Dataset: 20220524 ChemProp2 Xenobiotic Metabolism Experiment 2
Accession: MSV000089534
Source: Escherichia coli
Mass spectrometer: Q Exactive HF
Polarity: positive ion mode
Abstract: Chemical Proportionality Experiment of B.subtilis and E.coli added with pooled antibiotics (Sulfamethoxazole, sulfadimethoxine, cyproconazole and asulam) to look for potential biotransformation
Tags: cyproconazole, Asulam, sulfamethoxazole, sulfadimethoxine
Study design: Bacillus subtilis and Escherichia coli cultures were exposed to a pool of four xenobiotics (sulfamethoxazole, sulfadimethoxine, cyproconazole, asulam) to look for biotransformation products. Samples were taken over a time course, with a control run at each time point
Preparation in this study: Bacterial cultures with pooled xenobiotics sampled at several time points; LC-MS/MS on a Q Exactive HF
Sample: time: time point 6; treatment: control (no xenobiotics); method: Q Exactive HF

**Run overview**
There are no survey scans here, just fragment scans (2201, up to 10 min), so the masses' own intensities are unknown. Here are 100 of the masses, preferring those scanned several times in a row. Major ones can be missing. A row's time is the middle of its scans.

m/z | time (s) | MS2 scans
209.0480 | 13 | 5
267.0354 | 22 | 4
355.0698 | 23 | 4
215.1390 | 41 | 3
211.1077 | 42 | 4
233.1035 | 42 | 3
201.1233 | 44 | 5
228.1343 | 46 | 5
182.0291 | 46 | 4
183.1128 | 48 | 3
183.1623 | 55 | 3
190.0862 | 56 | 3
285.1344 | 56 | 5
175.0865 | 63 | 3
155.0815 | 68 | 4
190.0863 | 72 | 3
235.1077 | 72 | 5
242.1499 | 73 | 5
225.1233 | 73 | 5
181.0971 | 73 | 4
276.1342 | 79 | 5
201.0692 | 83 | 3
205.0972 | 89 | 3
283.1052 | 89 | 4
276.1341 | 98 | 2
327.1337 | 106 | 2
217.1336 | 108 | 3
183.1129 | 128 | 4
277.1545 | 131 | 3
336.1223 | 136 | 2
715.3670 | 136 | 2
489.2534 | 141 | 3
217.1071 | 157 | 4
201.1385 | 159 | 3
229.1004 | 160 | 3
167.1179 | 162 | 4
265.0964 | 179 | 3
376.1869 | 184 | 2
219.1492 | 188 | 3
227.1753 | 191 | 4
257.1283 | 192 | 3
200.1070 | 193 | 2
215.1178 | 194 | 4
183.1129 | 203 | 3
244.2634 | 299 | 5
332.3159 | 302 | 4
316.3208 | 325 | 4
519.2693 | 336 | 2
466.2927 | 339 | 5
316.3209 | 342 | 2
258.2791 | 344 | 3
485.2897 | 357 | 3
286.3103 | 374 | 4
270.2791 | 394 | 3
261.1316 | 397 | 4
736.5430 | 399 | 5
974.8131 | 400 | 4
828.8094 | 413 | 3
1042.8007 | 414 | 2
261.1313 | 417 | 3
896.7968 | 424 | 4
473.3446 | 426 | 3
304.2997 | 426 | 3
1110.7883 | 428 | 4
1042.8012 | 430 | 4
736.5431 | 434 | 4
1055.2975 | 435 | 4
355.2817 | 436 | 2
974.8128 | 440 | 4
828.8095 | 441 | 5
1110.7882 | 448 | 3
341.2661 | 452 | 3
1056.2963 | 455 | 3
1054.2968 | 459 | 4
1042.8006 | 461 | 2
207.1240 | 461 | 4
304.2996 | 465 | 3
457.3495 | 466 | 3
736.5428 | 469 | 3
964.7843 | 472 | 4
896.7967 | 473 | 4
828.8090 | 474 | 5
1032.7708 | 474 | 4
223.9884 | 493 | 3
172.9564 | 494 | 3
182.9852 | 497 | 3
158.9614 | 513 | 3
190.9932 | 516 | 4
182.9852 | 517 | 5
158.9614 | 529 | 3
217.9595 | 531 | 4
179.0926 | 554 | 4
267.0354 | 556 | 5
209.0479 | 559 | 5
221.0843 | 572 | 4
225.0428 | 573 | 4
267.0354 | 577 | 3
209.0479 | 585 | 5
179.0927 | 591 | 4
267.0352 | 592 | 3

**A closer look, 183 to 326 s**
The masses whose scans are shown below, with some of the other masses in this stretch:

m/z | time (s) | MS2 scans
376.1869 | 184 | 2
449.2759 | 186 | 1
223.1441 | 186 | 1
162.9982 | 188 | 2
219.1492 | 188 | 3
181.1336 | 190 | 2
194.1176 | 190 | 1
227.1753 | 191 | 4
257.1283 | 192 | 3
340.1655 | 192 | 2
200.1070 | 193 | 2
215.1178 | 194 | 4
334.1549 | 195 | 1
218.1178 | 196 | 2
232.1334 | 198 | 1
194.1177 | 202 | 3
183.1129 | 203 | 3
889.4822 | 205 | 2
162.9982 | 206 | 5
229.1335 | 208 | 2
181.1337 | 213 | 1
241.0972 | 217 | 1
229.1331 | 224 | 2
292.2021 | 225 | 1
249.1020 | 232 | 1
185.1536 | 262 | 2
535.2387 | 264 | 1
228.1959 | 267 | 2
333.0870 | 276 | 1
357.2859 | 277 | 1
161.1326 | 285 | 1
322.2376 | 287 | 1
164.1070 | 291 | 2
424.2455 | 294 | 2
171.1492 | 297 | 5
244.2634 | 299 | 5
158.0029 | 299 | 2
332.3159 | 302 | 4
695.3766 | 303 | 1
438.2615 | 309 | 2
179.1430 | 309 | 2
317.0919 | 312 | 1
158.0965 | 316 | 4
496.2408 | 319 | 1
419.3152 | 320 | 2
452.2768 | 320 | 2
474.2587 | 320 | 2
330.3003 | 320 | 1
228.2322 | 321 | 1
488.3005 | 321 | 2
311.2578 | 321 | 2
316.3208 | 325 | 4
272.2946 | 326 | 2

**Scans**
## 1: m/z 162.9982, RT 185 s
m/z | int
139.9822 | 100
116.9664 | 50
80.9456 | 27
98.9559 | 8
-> Likely inorganic or metal-containing ion.

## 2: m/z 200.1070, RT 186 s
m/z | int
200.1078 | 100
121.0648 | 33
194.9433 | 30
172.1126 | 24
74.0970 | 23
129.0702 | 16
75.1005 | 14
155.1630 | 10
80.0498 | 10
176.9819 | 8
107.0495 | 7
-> Ion formula probably C13H14NO+.
Peak formulas, by exact mass: m/z 80.0498 C5H6N+ | m/z 107.0495 C7H7O+ (loss of C6H7N) | m/z 121.0648 C8H9O+ (loss of C5H5N) | m/z 129.0702 C10H9+ (loss of C3H5NO) | m/z 172.1126 C12H14N+ (loss of CO) | m/z 200.1078 C13H14NO+ precursor

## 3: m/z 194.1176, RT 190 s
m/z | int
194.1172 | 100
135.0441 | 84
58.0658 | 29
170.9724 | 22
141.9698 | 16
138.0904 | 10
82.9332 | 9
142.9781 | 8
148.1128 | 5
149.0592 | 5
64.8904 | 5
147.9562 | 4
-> C11H16NO2+; most likely C11H15NO2 as [M+H]+. No structure assigned. This scan alone may not settle the call.
Peak formulas, by exact mass: m/z 58.0658 C3H8N+ | m/z 135.0441 C8H7O2+ (loss of C3H9N) | m/z 148.1128 C10H14N+ (loss of CH2O2) | m/z 149.0592 C9H9O2+ (loss of C2H7N) | m/z 194.1172 C11H16NO2+ precursor
Candidates for C11H15NO2 [M+H]+, with the chance of each: 2-phenyl-2-(propylamino)acetic acid, CCCNC(C(=O)O)c1ccccc1, p=10% | other, p=90%

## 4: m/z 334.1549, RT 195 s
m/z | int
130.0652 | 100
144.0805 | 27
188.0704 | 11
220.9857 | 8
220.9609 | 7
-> Tentatively O=C(O)C(Cc1c[nH]c2ccccc12)NCc1c[nH]c2ccccc12 (C20H19N3O2, [M+H]+).
Peak formulas, by exact mass: m/z 130.0652 C9H8N+ | m/z 144.0805 C10H10N+ | m/z 188.0704 C11H10NO2+
Candidates for C20H19N3O2 [M+H]+, with the chance of each: O=C(O)C(Cc1c[nH]c2ccccc12)NCc1c[nH]c2ccccc12, p=67% | other, p=33%

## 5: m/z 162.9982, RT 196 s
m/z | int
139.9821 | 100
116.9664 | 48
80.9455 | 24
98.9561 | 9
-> Likely inorganic or metal-containing ion.

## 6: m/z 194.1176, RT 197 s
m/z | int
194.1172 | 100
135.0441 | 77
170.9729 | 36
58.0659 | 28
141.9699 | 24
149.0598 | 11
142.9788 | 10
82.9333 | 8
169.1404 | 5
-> The ion is C11H16NO2+. This scan alone may not settle the call.
Peak formulas, by exact mass: m/z 58.0659 C3H8N+ | m/z 135.0441 C8H7O2+ (loss of C3H9N) | m/z 149.0598 C9H9O2+ (loss of C2H7N) | m/z 194.1172 C11H16NO2+ precursor

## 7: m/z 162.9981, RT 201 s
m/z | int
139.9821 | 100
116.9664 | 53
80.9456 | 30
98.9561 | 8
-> Likely inorganic or metal-containing ion.

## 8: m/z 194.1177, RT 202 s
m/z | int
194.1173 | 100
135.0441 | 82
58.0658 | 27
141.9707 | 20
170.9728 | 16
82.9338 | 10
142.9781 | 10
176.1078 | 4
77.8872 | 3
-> The ion is C11H16NO2+. This scan alone may not settle the call.
Peak formulas, by exact mass: m/z 58.0658 C3H8N+ | m/z 135.0441 C8H7O2+ (loss of C3H9N) | m/z 176.1078 C11H14NO+ (loss of H2O) | m/z 194.1173 C11H16NO2+ precursor

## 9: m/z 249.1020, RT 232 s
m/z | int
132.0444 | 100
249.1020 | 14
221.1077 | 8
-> C16H13N2O+; most likely C16H12N2O as [M+H]+. No structure assigned.
Peak formulas, by exact mass: m/z 132.0444 C8H6NO+ | m/z 221.1077 C15H13N2+ (loss of CO) | m/z 249.1020 C16H13N2O+ precursor

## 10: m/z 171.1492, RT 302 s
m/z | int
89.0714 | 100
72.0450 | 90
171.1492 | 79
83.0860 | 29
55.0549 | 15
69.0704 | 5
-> C9H19N2O+; most likely C9H18N2O as [M+H]+. No structure assigned.
Peak formulas, by exact mass: m/z 55.0549 C4H7+ | m/z 69.0704 C5H9+ | m/z 72.0450 C3H6NO+ (loss of C6H13N) | m/z 83.0860 C6H11+ (loss of C3H8N2O) | m/z 89.0714 C3H9N2O+ (loss of C6H10) | m/z 171.1492 C9H19N2O+ precursor
Candidates for C9H18N2O [M+H]+, with the chance of each: 3-Cyclohexyl-1,1-dimethylurea, CN(C)C(=O)NC1CCCCC1, p=28% | other, p=72%

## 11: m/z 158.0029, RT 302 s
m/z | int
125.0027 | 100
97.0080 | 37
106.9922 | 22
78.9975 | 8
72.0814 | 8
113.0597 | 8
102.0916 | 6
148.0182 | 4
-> Formula: undetermined. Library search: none.

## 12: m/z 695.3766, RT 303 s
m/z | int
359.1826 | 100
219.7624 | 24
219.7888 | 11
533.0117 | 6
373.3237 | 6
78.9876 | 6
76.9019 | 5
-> Candidate ion formulas, none certain: C33H60O13P+ 0.10. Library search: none.

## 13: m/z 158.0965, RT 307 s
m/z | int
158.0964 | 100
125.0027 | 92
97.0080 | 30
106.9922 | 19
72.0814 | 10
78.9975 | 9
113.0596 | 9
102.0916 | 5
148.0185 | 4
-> Formula: undetermined. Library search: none.

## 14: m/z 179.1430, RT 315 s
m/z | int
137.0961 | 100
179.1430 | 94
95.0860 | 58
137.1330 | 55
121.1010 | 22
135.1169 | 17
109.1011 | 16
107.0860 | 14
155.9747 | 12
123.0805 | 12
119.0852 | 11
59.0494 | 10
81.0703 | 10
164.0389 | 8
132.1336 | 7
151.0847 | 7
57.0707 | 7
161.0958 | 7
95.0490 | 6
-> C12H19O+; most likely C12H18O as [M+H]+. No structure assigned.
Peak formulas, by exact mass: m/z 57.0707 C4H9+ | m/z 59.0494 C3H7O+ | m/z 81.0703 C6H9+ (loss of C6H10O) | m/z 95.0490 C6H7O+ (loss of C6H12) | m/z 95.0860 C7H11+ (loss of C5H8O) | m/z 107.0860 C8H11+ (loss of C4H8O) | m/z 109.1011 C8H13+ (loss of C4H6O) | m/z 119.0852 C9H11+ (loss of C3H8O) | m/z 121.1010 C9H13+ (loss of C3H6O) | m/z 123.0805 C8H11O+ (loss of C4H8) | m/z 135.1169 C10H15+ (loss of C2H4O) | m/z 137.0961 C9H13O+ (loss of C3H6) | m/z 137.1330 C10H17+ (loss of C2H2O) | m/z 179.1430 C12H19O+ precursor

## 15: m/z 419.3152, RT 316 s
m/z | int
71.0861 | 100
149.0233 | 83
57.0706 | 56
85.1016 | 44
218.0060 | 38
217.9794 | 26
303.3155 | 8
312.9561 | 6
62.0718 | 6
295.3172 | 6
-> C26H43O4+; most likely C26H42O4 as [M+H]+. No structure assigned.
Peak formulas, by exact mass: m/z 57.0706 C4H9+ | m/z 71.0861 C5H11+ | m/z 85.1016 C6H13+ | m/z 149.0233 C8H5O3+

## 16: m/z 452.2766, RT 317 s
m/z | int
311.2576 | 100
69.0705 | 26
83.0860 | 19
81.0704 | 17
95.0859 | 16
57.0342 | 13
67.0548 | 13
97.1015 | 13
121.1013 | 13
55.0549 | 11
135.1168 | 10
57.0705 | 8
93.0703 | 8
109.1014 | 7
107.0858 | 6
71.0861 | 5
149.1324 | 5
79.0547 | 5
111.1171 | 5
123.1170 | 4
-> lysophosphatidylethanolamine; LPE 16:1; C21H42NO7P; [M+H]+.
Peak formulas, by exact mass: m/z 55.0549 C4H7+ | m/z 57.0342 C3H5O+ | m/z 57.0705 C4H9+ | m/z 67.0548 C5H7+ | m/z 69.0705 C5H9+ | m/z 71.0861 C5H11+ | m/z 79.0547 C6H7+ | m/z 81.0704 C6H9+ | m/z 83.0860 C6H11+ | m/z 93.0703 C7H9+ | m/z 95.0859 C7H11+ | m/z 97.1015 C7H13+ | m/z 107.0858 C8H11+ | m/z 109.1014 C8H13+ | m/z 111.1171 C8H15+ | m/z 121.1013 C9H13+ | m/z 123.1170 C9H15+ | m/z 135.1168 C10H15+ | m/z 149.1324 C11H17+ | m/z 311.2576 C19H35O3+

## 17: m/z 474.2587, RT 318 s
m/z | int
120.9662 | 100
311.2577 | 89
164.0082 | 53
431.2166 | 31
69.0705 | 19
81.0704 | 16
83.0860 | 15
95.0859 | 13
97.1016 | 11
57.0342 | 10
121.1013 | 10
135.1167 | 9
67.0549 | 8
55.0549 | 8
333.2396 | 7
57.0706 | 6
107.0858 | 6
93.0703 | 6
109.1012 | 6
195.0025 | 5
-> Comes out with scan 16, and together they fit one molecule, C21H42NO7P, as [M+H]+ there and [M+Na]+ here. So this ion is probably C21H42NNaO7P+.
Peak formulas, by exact mass: m/z 55.0549 C4H7+ | m/z 57.0342 C3H5O+ | m/z 57.0706 C4H9+ | m/z 67.0549 C5H7+ | m/z 69.0705 C5H9+ | m/z 81.0704 C6H9+ | m/z 83.0860 C6H11+ | m/z 93.0703 C7H9+ | m/z 95.0859 C7H11+ | m/z 97.1016 C7H13+ | m/z 107.0858 C8H11+ | m/z 109.1012 C8H13+ | m/z 121.1013 C9H13+ | m/z 135.1167 C10H15+ | m/z 164.0082 C2H8NNaO4P+ | m/z 195.0025 C3H9NaO6P+ | m/z 311.2577 C19H35O3+ | m/z 333.2396 C19H34NaO3+ | m/z 431.2166 C19H37NaO7P+ (loss of C2H5N)

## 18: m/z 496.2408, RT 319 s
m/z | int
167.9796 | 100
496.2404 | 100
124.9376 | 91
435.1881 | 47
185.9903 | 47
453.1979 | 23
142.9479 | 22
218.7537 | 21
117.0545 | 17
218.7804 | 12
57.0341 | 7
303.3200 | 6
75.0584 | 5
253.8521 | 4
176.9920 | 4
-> Appears at about the same time as scan 16, and the two masses fit one molecule, C21H42NO7P, as [M+H]+ there and [M+2Na-H]+ here. From this scan alone: Fragments with one fitting formula: 117.0545 C5H9O3+, 57.0341 C3H5O+. Formula: undetermined. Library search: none.

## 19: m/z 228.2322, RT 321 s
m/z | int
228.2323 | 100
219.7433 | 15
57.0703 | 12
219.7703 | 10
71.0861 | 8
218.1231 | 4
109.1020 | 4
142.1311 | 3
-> Ion formula probably C14H30NO+.

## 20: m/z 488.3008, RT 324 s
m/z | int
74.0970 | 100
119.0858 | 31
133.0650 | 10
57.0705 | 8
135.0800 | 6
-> Ion formula probably C28H42NO6+. This scan alone may not settle the call.
Peak formulas, by exact mass: m/z 57.0705 C4H9+ | m/z 74.0970 C4H12N+ | m/z 119.0858 C9H11+ | m/z 133.0650 C9H9O+ | m/z 135.0800 C9H11O+

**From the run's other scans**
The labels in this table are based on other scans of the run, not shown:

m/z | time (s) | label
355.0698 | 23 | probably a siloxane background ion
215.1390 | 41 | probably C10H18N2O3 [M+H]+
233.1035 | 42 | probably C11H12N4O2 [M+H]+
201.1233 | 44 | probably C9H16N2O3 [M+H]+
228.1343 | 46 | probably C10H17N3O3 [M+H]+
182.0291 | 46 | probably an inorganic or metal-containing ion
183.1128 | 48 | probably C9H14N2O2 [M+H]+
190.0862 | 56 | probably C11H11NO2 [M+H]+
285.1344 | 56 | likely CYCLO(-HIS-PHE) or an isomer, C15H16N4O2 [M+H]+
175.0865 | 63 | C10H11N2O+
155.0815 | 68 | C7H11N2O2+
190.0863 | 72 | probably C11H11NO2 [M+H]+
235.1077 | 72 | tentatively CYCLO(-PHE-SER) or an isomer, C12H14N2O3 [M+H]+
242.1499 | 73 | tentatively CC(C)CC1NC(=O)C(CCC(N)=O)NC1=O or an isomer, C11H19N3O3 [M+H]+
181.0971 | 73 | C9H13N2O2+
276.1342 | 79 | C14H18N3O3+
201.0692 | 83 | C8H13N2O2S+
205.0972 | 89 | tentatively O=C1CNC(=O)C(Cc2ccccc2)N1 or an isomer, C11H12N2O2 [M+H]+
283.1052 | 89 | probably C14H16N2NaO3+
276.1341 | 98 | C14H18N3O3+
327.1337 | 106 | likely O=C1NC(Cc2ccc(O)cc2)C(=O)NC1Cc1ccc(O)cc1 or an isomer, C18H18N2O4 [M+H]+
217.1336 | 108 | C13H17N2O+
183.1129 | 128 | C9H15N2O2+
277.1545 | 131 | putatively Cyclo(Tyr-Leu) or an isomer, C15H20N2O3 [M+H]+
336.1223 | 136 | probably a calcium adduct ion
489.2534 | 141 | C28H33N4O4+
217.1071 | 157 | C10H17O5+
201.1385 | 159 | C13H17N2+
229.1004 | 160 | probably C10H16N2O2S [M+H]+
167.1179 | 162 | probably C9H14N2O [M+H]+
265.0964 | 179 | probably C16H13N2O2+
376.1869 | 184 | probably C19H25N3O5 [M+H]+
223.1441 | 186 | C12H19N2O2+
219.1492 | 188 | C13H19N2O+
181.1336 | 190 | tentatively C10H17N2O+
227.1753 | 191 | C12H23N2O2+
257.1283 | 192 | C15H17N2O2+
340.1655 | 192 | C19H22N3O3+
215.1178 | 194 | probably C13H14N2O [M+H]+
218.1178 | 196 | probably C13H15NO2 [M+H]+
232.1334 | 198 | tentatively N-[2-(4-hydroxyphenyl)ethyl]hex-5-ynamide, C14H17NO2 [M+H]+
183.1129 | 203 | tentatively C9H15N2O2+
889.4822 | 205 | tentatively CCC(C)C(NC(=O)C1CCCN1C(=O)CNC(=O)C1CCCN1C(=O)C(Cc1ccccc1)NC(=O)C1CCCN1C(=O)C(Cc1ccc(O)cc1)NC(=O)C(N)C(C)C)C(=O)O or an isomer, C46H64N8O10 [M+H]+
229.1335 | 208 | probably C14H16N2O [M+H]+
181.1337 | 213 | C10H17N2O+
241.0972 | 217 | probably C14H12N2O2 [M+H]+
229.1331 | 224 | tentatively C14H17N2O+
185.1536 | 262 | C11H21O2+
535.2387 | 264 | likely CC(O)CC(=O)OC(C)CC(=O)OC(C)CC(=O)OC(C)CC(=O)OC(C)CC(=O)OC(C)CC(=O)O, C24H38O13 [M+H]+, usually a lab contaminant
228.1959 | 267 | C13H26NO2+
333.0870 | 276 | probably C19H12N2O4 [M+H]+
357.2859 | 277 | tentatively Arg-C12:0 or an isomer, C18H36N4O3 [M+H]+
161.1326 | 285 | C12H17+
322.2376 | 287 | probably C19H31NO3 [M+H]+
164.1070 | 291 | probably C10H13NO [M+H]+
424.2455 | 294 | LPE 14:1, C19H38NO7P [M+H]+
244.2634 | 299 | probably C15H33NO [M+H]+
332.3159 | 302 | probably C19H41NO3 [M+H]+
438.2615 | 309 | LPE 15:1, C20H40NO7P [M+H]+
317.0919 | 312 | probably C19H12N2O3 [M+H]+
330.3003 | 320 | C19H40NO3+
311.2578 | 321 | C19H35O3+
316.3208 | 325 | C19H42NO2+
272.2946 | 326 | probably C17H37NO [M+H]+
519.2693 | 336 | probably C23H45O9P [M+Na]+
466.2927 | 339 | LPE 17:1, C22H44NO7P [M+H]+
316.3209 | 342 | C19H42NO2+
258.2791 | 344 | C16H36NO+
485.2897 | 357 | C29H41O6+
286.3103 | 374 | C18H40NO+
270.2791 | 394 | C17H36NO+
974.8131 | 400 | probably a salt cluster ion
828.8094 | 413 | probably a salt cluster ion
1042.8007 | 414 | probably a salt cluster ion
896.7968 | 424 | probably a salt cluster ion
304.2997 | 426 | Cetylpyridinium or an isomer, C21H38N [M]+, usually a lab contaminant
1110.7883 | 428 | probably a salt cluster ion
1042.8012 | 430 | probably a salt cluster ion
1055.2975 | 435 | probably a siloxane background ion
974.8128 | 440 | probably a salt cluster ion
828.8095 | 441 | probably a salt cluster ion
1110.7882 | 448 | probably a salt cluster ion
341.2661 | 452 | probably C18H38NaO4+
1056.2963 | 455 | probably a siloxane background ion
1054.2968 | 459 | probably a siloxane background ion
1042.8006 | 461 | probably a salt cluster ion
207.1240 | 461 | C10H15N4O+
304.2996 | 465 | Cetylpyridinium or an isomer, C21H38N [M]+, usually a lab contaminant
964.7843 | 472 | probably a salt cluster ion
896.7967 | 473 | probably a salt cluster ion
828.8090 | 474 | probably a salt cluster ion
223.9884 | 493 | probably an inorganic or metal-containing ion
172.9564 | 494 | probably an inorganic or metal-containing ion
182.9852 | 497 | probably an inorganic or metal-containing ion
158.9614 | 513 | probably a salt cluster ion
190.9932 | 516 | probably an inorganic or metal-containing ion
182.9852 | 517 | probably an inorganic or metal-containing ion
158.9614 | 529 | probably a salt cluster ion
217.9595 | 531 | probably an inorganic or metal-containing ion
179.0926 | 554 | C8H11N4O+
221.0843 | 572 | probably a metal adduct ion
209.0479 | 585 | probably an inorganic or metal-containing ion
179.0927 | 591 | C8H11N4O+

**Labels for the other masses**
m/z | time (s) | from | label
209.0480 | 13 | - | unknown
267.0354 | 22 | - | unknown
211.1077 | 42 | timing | probably [M+H-NH3]+ of the molecule that gives 228.1343 (C10H17N3O3)
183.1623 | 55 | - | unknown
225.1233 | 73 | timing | probably [M+H-NH3]+ of the molecule that gives 242.1499 (tentatively CC(C)CC1NC(=O)C(CCC(N)=O)NC1=O or an isomer)
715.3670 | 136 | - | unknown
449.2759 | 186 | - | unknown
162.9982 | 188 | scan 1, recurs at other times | probably an inorganic or metal-containing ion (perhaps background, or a peak's tail)
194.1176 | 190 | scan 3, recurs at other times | probably C11H15NO2 [M+H]+ (perhaps background, or a peak's tail)
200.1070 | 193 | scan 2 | tentatively C13H14NO+
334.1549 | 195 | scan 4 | tentatively O=C(O)C(Cc1c[nH]c2ccccc12)NCc1c[nH]c2ccccc12, C20H19N3O2 [M+H]+
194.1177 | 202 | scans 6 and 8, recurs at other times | probably C11H16NO2+ (perhaps background, or a peak's tail)
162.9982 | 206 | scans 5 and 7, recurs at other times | probably an inorganic or metal-containing ion (perhaps background, or a peak's tail)
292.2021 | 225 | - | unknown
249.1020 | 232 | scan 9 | probably C16H12N2O [M+H]+
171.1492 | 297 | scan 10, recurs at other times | probably C9H18N2O [M+H]+ (perhaps background, or a peak's tail)
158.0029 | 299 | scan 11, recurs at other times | unknown (perhaps background, or a peak's tail)
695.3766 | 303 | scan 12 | unknown
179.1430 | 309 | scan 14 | probably C12H18O [M+H]+
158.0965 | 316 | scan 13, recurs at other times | unknown (perhaps background, or a peak's tail)
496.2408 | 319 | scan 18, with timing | probably [M+2Na-H]+ of the molecule that gives 452.2768 (LPE 16:1)
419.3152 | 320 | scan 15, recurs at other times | probably C26H42O4 [M+H]+ (perhaps background, or a peak's tail)
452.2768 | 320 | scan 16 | LPE 16:1, C21H42NO7P [M+H]+
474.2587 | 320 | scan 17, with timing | probably [M+Na]+ of the molecule that gives 452.2768 (LPE 16:1)
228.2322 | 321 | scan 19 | tentatively C14H30NO+
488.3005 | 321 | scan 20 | tentatively C28H42NO6+
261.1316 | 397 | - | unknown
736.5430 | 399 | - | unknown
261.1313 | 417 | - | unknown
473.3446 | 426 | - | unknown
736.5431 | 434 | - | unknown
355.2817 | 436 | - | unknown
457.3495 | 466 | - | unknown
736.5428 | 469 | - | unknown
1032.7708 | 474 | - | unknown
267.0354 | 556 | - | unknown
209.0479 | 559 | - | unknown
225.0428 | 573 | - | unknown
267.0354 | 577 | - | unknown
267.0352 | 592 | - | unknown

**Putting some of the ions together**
- At 46 s, 2 masses probably come from one molecule, C10H17N3O3: 228.1343 [M+H]+ and 211.1077 [M+H-NH3]+.
- At 73 s, 2 masses probably come from one molecule, tentatively CC(C)CC1NC(=O)C(CCC(N)=O)NC1=O or an isomer (C11H19N3O3): 242.1499 [M+H]+ and 225.1233 [M+H-NH3]+.
- At 320 s, 3 masses probably come from one molecule, LPE 16:1 (C21H42NO7P): 452.2768 [M+H]+, 474.2587 [M+Na]+ and 496.2408 [M+2Na-H]+.